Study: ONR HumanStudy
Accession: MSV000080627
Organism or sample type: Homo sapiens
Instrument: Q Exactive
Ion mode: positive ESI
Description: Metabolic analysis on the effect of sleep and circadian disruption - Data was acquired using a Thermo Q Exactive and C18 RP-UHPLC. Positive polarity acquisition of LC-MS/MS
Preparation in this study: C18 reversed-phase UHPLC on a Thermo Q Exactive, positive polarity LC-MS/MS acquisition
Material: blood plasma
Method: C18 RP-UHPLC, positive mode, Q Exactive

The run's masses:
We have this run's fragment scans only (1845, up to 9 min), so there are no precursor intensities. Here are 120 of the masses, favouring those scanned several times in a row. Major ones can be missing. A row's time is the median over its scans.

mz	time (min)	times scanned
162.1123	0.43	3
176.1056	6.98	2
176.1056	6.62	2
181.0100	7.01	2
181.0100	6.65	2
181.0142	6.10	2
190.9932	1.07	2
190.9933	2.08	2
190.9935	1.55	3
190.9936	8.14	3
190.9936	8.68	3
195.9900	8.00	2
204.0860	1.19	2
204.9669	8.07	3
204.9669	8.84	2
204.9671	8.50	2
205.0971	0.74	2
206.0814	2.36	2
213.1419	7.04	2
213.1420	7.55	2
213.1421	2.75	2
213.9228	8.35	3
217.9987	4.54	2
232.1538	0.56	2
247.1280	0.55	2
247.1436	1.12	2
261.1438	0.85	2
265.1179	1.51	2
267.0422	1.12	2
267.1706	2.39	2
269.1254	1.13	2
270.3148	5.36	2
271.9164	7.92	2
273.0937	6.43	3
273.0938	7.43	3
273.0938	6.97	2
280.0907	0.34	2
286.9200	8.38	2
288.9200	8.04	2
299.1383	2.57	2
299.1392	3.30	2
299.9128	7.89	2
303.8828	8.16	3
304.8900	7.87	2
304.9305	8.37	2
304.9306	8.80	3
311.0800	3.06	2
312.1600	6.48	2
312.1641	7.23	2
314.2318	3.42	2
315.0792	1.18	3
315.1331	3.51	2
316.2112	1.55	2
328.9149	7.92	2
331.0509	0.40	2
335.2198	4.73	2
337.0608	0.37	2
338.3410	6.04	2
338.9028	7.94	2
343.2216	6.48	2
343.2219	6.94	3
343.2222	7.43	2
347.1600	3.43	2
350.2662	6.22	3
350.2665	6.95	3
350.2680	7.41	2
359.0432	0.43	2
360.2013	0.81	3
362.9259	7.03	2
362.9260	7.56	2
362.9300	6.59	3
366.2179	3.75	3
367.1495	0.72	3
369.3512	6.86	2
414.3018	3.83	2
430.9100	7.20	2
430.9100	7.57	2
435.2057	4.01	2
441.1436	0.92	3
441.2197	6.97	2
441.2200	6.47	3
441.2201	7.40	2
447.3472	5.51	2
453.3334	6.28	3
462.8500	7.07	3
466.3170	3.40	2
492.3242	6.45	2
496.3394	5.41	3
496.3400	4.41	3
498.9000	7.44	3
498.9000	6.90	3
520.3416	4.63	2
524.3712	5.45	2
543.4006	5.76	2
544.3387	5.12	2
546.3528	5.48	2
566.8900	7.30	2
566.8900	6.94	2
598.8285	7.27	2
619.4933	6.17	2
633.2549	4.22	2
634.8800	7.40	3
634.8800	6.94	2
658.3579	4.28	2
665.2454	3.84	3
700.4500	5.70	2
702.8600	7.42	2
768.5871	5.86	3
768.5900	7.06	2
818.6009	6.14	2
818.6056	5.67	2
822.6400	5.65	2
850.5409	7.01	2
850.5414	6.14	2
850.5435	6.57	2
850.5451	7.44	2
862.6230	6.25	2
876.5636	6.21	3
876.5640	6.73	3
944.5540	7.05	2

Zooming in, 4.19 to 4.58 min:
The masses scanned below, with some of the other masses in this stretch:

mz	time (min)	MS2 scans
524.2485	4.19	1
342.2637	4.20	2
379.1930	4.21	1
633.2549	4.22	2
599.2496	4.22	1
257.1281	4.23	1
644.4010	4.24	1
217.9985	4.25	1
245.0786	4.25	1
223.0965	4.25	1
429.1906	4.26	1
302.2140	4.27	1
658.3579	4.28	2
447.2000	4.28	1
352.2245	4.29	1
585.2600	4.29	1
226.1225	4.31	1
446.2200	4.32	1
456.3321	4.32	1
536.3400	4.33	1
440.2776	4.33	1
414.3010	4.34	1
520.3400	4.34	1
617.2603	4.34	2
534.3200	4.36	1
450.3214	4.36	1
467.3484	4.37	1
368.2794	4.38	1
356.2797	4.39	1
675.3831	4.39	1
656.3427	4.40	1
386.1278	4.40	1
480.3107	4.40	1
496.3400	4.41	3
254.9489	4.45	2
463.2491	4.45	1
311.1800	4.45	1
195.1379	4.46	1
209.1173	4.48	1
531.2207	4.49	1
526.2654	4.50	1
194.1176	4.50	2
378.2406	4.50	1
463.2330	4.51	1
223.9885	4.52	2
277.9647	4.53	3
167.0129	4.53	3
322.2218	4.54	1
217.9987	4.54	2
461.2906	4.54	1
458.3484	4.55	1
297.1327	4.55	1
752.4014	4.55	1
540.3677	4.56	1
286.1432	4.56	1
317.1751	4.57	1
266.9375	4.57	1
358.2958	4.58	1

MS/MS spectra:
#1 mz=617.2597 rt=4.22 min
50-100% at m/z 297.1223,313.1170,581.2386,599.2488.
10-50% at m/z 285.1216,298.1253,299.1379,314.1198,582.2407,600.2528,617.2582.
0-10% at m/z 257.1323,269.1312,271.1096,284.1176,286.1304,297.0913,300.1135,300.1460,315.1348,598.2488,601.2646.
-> Tentative composition C33H37N4O8+. This ion alone may not settle the call. Estimated probability 0.75.
Peaks:
  m/z 617.2582 C33H37N4O8+ precursor
  m/z 599.2488 C33H35N4O7+
  m/z 581.2386 C33H33N4O6+
  m/z 315.1348 C17H19N2O4+
  m/z 313.1170 C17H17N2O4+
  m/z 299.1379 C17H19N2O3+
  m/z 297.1223 C17H17N2O3+
  m/z 297.0913 C21H13O2+
  m/z 285.1216 C16H17N2O3+
  m/z 284.1176 C19H14N3+
  m/z 257.1323 C20H17+

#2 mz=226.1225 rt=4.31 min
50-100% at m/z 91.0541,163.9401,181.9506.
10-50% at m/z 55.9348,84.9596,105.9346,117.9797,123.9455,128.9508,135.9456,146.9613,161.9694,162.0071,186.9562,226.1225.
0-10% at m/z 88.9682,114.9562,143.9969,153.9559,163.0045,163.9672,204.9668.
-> Tentative composition C15H16NO+. Some main peaks are unassigned, so the spectrum may be mixed.

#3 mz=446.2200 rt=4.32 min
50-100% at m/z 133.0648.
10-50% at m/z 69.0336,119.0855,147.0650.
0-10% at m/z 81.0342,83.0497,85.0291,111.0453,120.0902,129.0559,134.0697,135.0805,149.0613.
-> Low-mass fragments fit 135.0805 C9H11O+, 119.0855 C9H11+, 81.0342 C5H5O+, 69.0336 C4H5O+. No formula scored well. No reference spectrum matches.

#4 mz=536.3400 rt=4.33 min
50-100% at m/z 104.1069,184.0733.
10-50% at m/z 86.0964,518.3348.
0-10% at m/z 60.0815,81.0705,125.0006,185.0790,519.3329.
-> Low-mass fragments fit 104.1069 C5H14NO+, 86.0964 C5H12N+, 60.0815 C3H10N+. Commonly read as 104.1069 (choline), though other structures fit. Formula candidates: C24H51NNaO10+, score 0.23. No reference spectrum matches.

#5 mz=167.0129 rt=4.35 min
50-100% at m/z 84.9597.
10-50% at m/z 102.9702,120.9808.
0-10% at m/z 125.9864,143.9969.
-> Reads as inorganic or metal-containing ion. Estimated probability 0.80.

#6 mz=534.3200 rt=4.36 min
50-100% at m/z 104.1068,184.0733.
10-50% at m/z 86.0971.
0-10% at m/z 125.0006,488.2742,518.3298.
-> Likely the lipid PC 18:2 (C26H48NO8P, [M+H]+). Estimated probability 0.88.
Peaks:
  m/z 488.2742 C24H43NO7P+
  m/z 184.0733 C5H15NO4P+
  m/z 125.0006 C2H6O4P+
  m/z 104.1068 C5H14NO+
  m/z 86.0971 C5H12N+

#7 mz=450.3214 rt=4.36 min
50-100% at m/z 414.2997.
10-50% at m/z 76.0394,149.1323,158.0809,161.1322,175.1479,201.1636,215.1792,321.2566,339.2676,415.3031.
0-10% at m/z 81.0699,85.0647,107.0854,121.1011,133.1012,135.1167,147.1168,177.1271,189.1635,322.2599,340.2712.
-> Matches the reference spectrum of Glycoursodeoxycholic acid. Formula C26H43NO5, ion [M+H]+, structure CC(CCC(=O)NCC(=O)O)C1CCC2C3C(O)CC4CC(O)CCC4(C)C3CCC12C.
Peaks:
  m/z 414.2997 C26H40NO3+
  m/z 339.2676 C24H35O+
  m/z 321.2566 C24H33+
  m/z 215.1792 C16H23+
  m/z 201.1636 C15H21+
  m/z 189.1635 C14H21+
  m/z 177.1271 C12H17O+
  m/z 175.1479 C13H19+
  m/z 161.1322 C12H17+
  m/z 158.0809 C7H12NO3+ (piece *C(C)CCC(=O)NCC(=O)O)
  m/z 149.1323 C11H17+
  m/z 147.1168 C11H15+
  m/z 135.1167 C10H15+
  m/z 133.1012 C10H13+
  m/z 121.1011 C9H13+
  m/z 107.0854 C8H11+
  m/z 85.0647 C5H9O+
  m/z 81.0699 C6H9+
  m/z 76.0394 C2H6NO2+

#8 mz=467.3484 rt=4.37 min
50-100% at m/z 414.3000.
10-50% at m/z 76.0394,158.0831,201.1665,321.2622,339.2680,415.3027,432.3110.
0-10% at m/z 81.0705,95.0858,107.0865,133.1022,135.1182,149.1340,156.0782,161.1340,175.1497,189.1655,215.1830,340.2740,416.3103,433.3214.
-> Appears at about the same time as scan 7, and the two masses fit one molecule, C26H43NO5, as [M+H]+ there and [M+NH4]+ here. Likely Glycoursodeoxycholic acid, CC(CCC(=O)NCC(=O)O)C1CCC2C3C(O)CC4CC(O)CCC4(C)C3CCC12C or a close isomer (C26H43NO5, [M+NH4]+). Estimated probability 0.82.
Peaks:
  m/z 432.3110 C26H42NO4+
  m/z 414.3000 C26H40NO3+
  m/z 339.2680 C24H35O+
  m/z 321.2622 C17H37O5+
  m/z 158.0831 C10H10N2+•
  m/z 95.0858 C7H11+
  m/z 81.0705 C6H9+
  m/z 76.0394 C2H6NO2+

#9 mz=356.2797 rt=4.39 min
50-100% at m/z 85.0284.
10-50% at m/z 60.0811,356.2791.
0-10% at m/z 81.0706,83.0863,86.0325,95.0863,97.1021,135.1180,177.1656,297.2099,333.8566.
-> Likely the lipid CAR 13:1 (C20H38NO4, [M]+). Estimated probability 0.73.
Peaks:
  m/z 356.2791 C20H38NO4+ precursor
  m/z 97.1021 C7H13+
  m/z 95.0863 C7H11+
  m/z 85.0284 C4H5O2+
  m/z 83.0863 C6H11+
  m/z 81.0706 C6H9+
  m/z 60.0811 C3H10N+

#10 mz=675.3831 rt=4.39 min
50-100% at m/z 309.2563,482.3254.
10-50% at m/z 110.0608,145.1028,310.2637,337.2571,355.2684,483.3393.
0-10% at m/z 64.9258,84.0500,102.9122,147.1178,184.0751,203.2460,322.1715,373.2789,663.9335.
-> Tentative composition C36H55N2O10+. This ion alone may not settle the call. Estimated probability 0.68.
Peaks:
  m/z 482.3254 C30H44NO4+
  m/z 337.2571 C17H37O6+
  m/z 310.2637 C23H34+•
  m/z 309.2563 C23H33+
  m/z 184.0751 C12H10NO+
  m/z 110.0608 C6H8NO+

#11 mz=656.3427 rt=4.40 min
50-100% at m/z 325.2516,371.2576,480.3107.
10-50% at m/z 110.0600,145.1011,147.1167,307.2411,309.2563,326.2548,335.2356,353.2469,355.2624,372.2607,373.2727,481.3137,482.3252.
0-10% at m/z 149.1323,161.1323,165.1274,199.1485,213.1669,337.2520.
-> Neutral losses: C6H8O6 to 480.3107. Low-mass fragments fit 161.1323 C12H17+, 149.1323 C11H17+, 147.1167 C11H15+, 145.1011 C11H13+. Formula candidates: C36H50NO10+, score 0.25. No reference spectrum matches.

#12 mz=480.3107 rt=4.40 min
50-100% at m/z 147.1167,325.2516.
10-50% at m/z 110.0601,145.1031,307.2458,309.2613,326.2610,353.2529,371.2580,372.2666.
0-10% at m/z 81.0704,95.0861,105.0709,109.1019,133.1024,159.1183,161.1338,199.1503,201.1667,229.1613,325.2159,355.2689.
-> Likely formula C30H41NO4 ([M+H]+, ion C30H42NO4+). Estimated probability 0.75.
Chance of each structure for C30H41NO4 [M+H]+:
  CC(CCC(=O)Nc1ccc(O)cc1)C1CCC2C3CCC4CC(=O)CCC4(C)C3CC(=O)C12C (in silico) 9%
  CC(CCC(=O)Nc1ccccc1O)C1CCC2C3CCC4CC(=O)CCC4(C)C3CC(=O)C12C (in silico) 6%
  none of these 85%
Peaks:
  m/z 372.2666 C27H34N+
  m/z 371.2580 C24H35O3+
  m/z 326.2610 C23H34O+•
  m/z 325.2516 C23H33O+
  m/z 325.2159 C22H29O2+
  m/z 147.1167 C11H15+
  m/z 110.0601 C6H8NO+
  m/z 109.1019 C8H13+
  m/z 95.0861 C7H11+
  m/z 81.0704 C6H9+

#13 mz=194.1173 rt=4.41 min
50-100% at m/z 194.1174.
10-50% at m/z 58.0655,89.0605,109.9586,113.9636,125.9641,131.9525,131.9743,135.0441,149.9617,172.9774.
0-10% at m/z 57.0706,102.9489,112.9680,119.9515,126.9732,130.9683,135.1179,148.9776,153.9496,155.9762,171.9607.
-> Tentative composition C11H16NO2+.

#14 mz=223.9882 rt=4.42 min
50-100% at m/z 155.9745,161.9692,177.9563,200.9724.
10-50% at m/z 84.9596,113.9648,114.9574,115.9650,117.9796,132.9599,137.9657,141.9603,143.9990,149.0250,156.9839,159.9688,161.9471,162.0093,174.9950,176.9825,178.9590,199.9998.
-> Reads as inorganic or metal-containing ion. Estimated probability 0.65.

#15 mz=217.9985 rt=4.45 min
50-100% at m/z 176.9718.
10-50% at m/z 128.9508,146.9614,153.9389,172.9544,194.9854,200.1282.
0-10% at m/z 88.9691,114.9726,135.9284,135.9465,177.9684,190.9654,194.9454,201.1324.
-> Reads as inorganic or metal-containing ion. Estimated probability 0.80.

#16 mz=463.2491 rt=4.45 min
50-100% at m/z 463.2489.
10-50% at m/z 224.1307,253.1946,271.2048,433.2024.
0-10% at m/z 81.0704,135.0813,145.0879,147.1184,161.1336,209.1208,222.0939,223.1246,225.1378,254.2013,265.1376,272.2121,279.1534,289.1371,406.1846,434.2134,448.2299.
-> Composition C30H31N4O+; not identified further. A better scan would help confirm this. Estimated probability 0.91.
Peaks:
  m/z 463.2489 C30H31N4O+ precursor
  m/z 433.2024 C28H25N4O+
  m/z 253.1946 C19H25+
  m/z 225.1378 C15H17N2+
  m/z 224.1307 C15H16N2+•
  m/z 209.1208 C15H15N+•
  m/z 145.0879 C10H11N+•
  m/z 135.0813 C9H11O+
  m/z 81.0704 C6H9+

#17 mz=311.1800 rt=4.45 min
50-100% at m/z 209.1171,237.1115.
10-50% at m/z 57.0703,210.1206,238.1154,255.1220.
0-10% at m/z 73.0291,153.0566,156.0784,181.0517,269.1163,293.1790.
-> Low-mass fragments fit 73.0291 C3H5O2+, 57.0703 C4H9+. No formula scored well. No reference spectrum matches.

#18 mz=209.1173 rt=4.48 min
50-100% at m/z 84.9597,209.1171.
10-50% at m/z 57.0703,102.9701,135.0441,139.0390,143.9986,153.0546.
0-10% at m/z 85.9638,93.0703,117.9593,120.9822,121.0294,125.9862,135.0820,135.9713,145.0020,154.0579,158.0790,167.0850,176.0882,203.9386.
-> Tentative composition C12H17O3+. Possibly formed in the source.

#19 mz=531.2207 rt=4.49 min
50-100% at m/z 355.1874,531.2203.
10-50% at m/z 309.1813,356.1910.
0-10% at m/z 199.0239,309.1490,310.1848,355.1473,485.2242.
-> Likely formula C26H36O10 ([M+Na]+, ion C26H36NaO10+). Estimated probability 0.89.
Peaks:
  m/z 531.2203 C26H36NaO10+ precursor
  m/z 355.1874 C20H28NaO4+
  m/z 309.1813 C19H26NaO2+
  m/z 199.0239 C8H7O6+

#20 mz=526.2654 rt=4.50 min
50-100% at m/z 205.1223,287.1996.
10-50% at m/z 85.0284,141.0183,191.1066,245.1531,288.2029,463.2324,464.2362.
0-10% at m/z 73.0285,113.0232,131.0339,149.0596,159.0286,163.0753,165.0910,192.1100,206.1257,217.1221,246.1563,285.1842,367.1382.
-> Comes out with scan 19, and together they fit one molecule, C26H36O10, as [M+Na]+ there and [M+NH4]+ here. That would make the ion C26H40NO10+.
Peaks:
  m/z 463.2324 C25H35O8+
  m/z 287.1996 C19H27O2+
  m/z 245.1531 C16H21O2+
  m/z 217.1221 C14H17O2+
  m/z 205.1223 C13H17O2+
  m/z 191.1066 C12H15O2+
  m/z 165.0910 C10H13O2+
  m/z 163.0753 C10H11O2+
  m/z 159.0286 C6H7O5+
  m/z 149.0596 C9H9O2+
  m/z 141.0183 C6H5O4+
  m/z 131.0339 C5H7O4+
  m/z 113.0232 C5H5O3+
  m/z 85.0284 C4H5O2+

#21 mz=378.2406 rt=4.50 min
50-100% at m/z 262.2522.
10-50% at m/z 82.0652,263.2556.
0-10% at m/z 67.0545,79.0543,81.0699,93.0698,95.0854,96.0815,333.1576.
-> Composition C18H37NO5P+; not identified further.

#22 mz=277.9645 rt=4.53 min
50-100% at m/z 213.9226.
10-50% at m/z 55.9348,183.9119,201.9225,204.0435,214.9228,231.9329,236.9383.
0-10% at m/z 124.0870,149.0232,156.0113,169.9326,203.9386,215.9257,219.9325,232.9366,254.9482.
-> Reads as inorganic or metal-containing ion. Estimated probability 0.80.

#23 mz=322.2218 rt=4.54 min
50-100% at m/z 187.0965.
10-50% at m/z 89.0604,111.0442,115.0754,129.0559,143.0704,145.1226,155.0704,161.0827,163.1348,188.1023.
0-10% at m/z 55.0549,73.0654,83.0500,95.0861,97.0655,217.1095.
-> Composition C15H32NO6+; not identified further. Estimated probability 1.00.
Peaks:
  m/z 163.1348 C11H17N+•
  m/z 161.0827 C10H11NO+•
  m/z 155.0704 C8H11O3+
  m/z 145.1226 C8H17O2+
  m/z 143.0704 C7H11O3+
  m/z 115.0754 C6H11O2+
  m/z 111.0442 C6H7O2+
  m/z 89.0604 C4H9O2+

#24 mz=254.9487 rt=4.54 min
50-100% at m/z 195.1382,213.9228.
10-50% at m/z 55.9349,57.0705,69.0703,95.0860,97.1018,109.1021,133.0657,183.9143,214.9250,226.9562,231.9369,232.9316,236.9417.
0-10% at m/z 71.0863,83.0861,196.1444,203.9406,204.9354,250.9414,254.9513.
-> Reads as inorganic or metal-containing ion. Estimated probability 0.80.

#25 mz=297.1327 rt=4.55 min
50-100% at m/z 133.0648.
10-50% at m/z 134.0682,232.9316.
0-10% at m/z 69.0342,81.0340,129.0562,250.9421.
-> Likely formula C15H20O6 ([M+H]+, ion C15H21O6+). Estimated probability 0.85.
Peaks:
  m/z 133.0648 C9H9O+
  m/z 69.0342 C4H5O+

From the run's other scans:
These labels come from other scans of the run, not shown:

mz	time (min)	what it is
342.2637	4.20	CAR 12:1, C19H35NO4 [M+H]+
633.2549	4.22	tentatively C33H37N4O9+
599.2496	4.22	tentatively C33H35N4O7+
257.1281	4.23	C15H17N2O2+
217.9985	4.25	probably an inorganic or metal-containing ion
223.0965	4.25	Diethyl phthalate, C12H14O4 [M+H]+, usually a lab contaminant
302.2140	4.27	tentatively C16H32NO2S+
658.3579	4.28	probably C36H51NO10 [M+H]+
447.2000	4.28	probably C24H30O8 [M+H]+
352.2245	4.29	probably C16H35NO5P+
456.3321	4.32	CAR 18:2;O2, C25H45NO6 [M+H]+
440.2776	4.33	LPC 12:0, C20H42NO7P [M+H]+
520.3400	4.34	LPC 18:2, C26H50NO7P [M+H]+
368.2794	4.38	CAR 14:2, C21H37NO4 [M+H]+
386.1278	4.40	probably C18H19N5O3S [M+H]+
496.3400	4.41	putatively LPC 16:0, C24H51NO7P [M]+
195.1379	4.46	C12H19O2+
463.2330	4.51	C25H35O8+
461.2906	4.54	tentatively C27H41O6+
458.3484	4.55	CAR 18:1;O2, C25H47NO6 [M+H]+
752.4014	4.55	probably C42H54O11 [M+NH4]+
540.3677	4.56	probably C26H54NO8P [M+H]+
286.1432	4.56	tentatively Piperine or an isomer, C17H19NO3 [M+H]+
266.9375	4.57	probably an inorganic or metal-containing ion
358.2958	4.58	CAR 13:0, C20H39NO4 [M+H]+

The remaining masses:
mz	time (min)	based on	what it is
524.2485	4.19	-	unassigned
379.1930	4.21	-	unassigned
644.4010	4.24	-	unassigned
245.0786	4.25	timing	probably [M+Na]+ of the molecule that gives 223.0965 (Diethyl phthalate), usually a lab contaminant
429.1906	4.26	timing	probably [M+H-H2O]+ of the molecule that gives 447.2000 (C24H30O8)
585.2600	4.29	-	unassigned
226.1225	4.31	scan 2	tentatively C15H16NO+ (the spectrum may be mixed)
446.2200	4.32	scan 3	unassigned
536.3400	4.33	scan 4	unassigned
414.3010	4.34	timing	probably [M+H-2H2O]+ of the molecule that gives 450.3214 (putatively Glycoursodeoxycholic acid)
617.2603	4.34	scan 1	tentatively C33H37N4O8+
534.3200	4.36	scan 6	likely PC 18:2, C26H48NO8P [M+H]+
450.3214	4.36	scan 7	putatively Glycoursodeoxycholic acid, C26H43NO5 [M+H]+
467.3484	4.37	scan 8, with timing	probably [M+NH4]+ of the molecule that gives 450.3214 (putatively Glycoursodeoxycholic acid)
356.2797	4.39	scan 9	likely CAR 13:1, C20H38NO4 [M]+
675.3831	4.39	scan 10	tentatively C36H55N2O10+
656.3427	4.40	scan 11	unassigned
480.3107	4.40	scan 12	probably C30H41NO4 [M+H]+
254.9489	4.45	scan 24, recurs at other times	probably an inorganic or metal-containing ion (perhaps background, or a peak's tail)
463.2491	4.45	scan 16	probably C30H31N4O+
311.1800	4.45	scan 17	unassigned
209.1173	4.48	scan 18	tentatively C12H17O3+
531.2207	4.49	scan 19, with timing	probably [M+Na]+ of the molecule that gives 526.2654 (C26H36O10)
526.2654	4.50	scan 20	probably C26H36O10 [M+NH4]+
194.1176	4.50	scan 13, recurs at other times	tentatively C11H16NO2+ (perhaps background, or a peak's tail)
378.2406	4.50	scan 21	probably C18H37NO5P+
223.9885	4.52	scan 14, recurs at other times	probably an inorganic or metal-containing ion (perhaps background, or a peak's tail)
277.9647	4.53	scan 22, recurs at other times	probably an inorganic or metal-containing ion (perhaps background, or a peak's tail)
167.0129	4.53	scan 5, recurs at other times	probably an inorganic or metal-containing ion (perhaps background, or a peak's tail)
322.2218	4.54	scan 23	C15H32NO6+
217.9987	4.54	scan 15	probably an inorganic or metal-containing ion
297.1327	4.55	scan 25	probably C15H20O6 [M+H]+
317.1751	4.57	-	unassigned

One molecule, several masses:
- At 4.25 min, 2 masses probably come from one molecule, Diethyl phthalate (C12H14O4), usually a lab contaminant: 223.0965 [M+H]+ and 245.0786 [M+Na]+.
- At 4.28 min, 2 masses probably come from one molecule, C24H30O8: 447.2000 [M+H]+ and 429.1906 [M+H-H2O]+.
- At 4.36 min, 3 masses probably come from one molecule, putatively Glycoursodeoxycholic acid (C26H43NO5): 450.3214 [M+H]+, 467.3484 [M+NH4]+ and 414.3010 [M+H-2H2O]+.
- At 4.50 min, 2 masses probably come from one molecule, C26H36O10: 526.2654 [M+NH4]+ and 531.2207 [M+Na]+.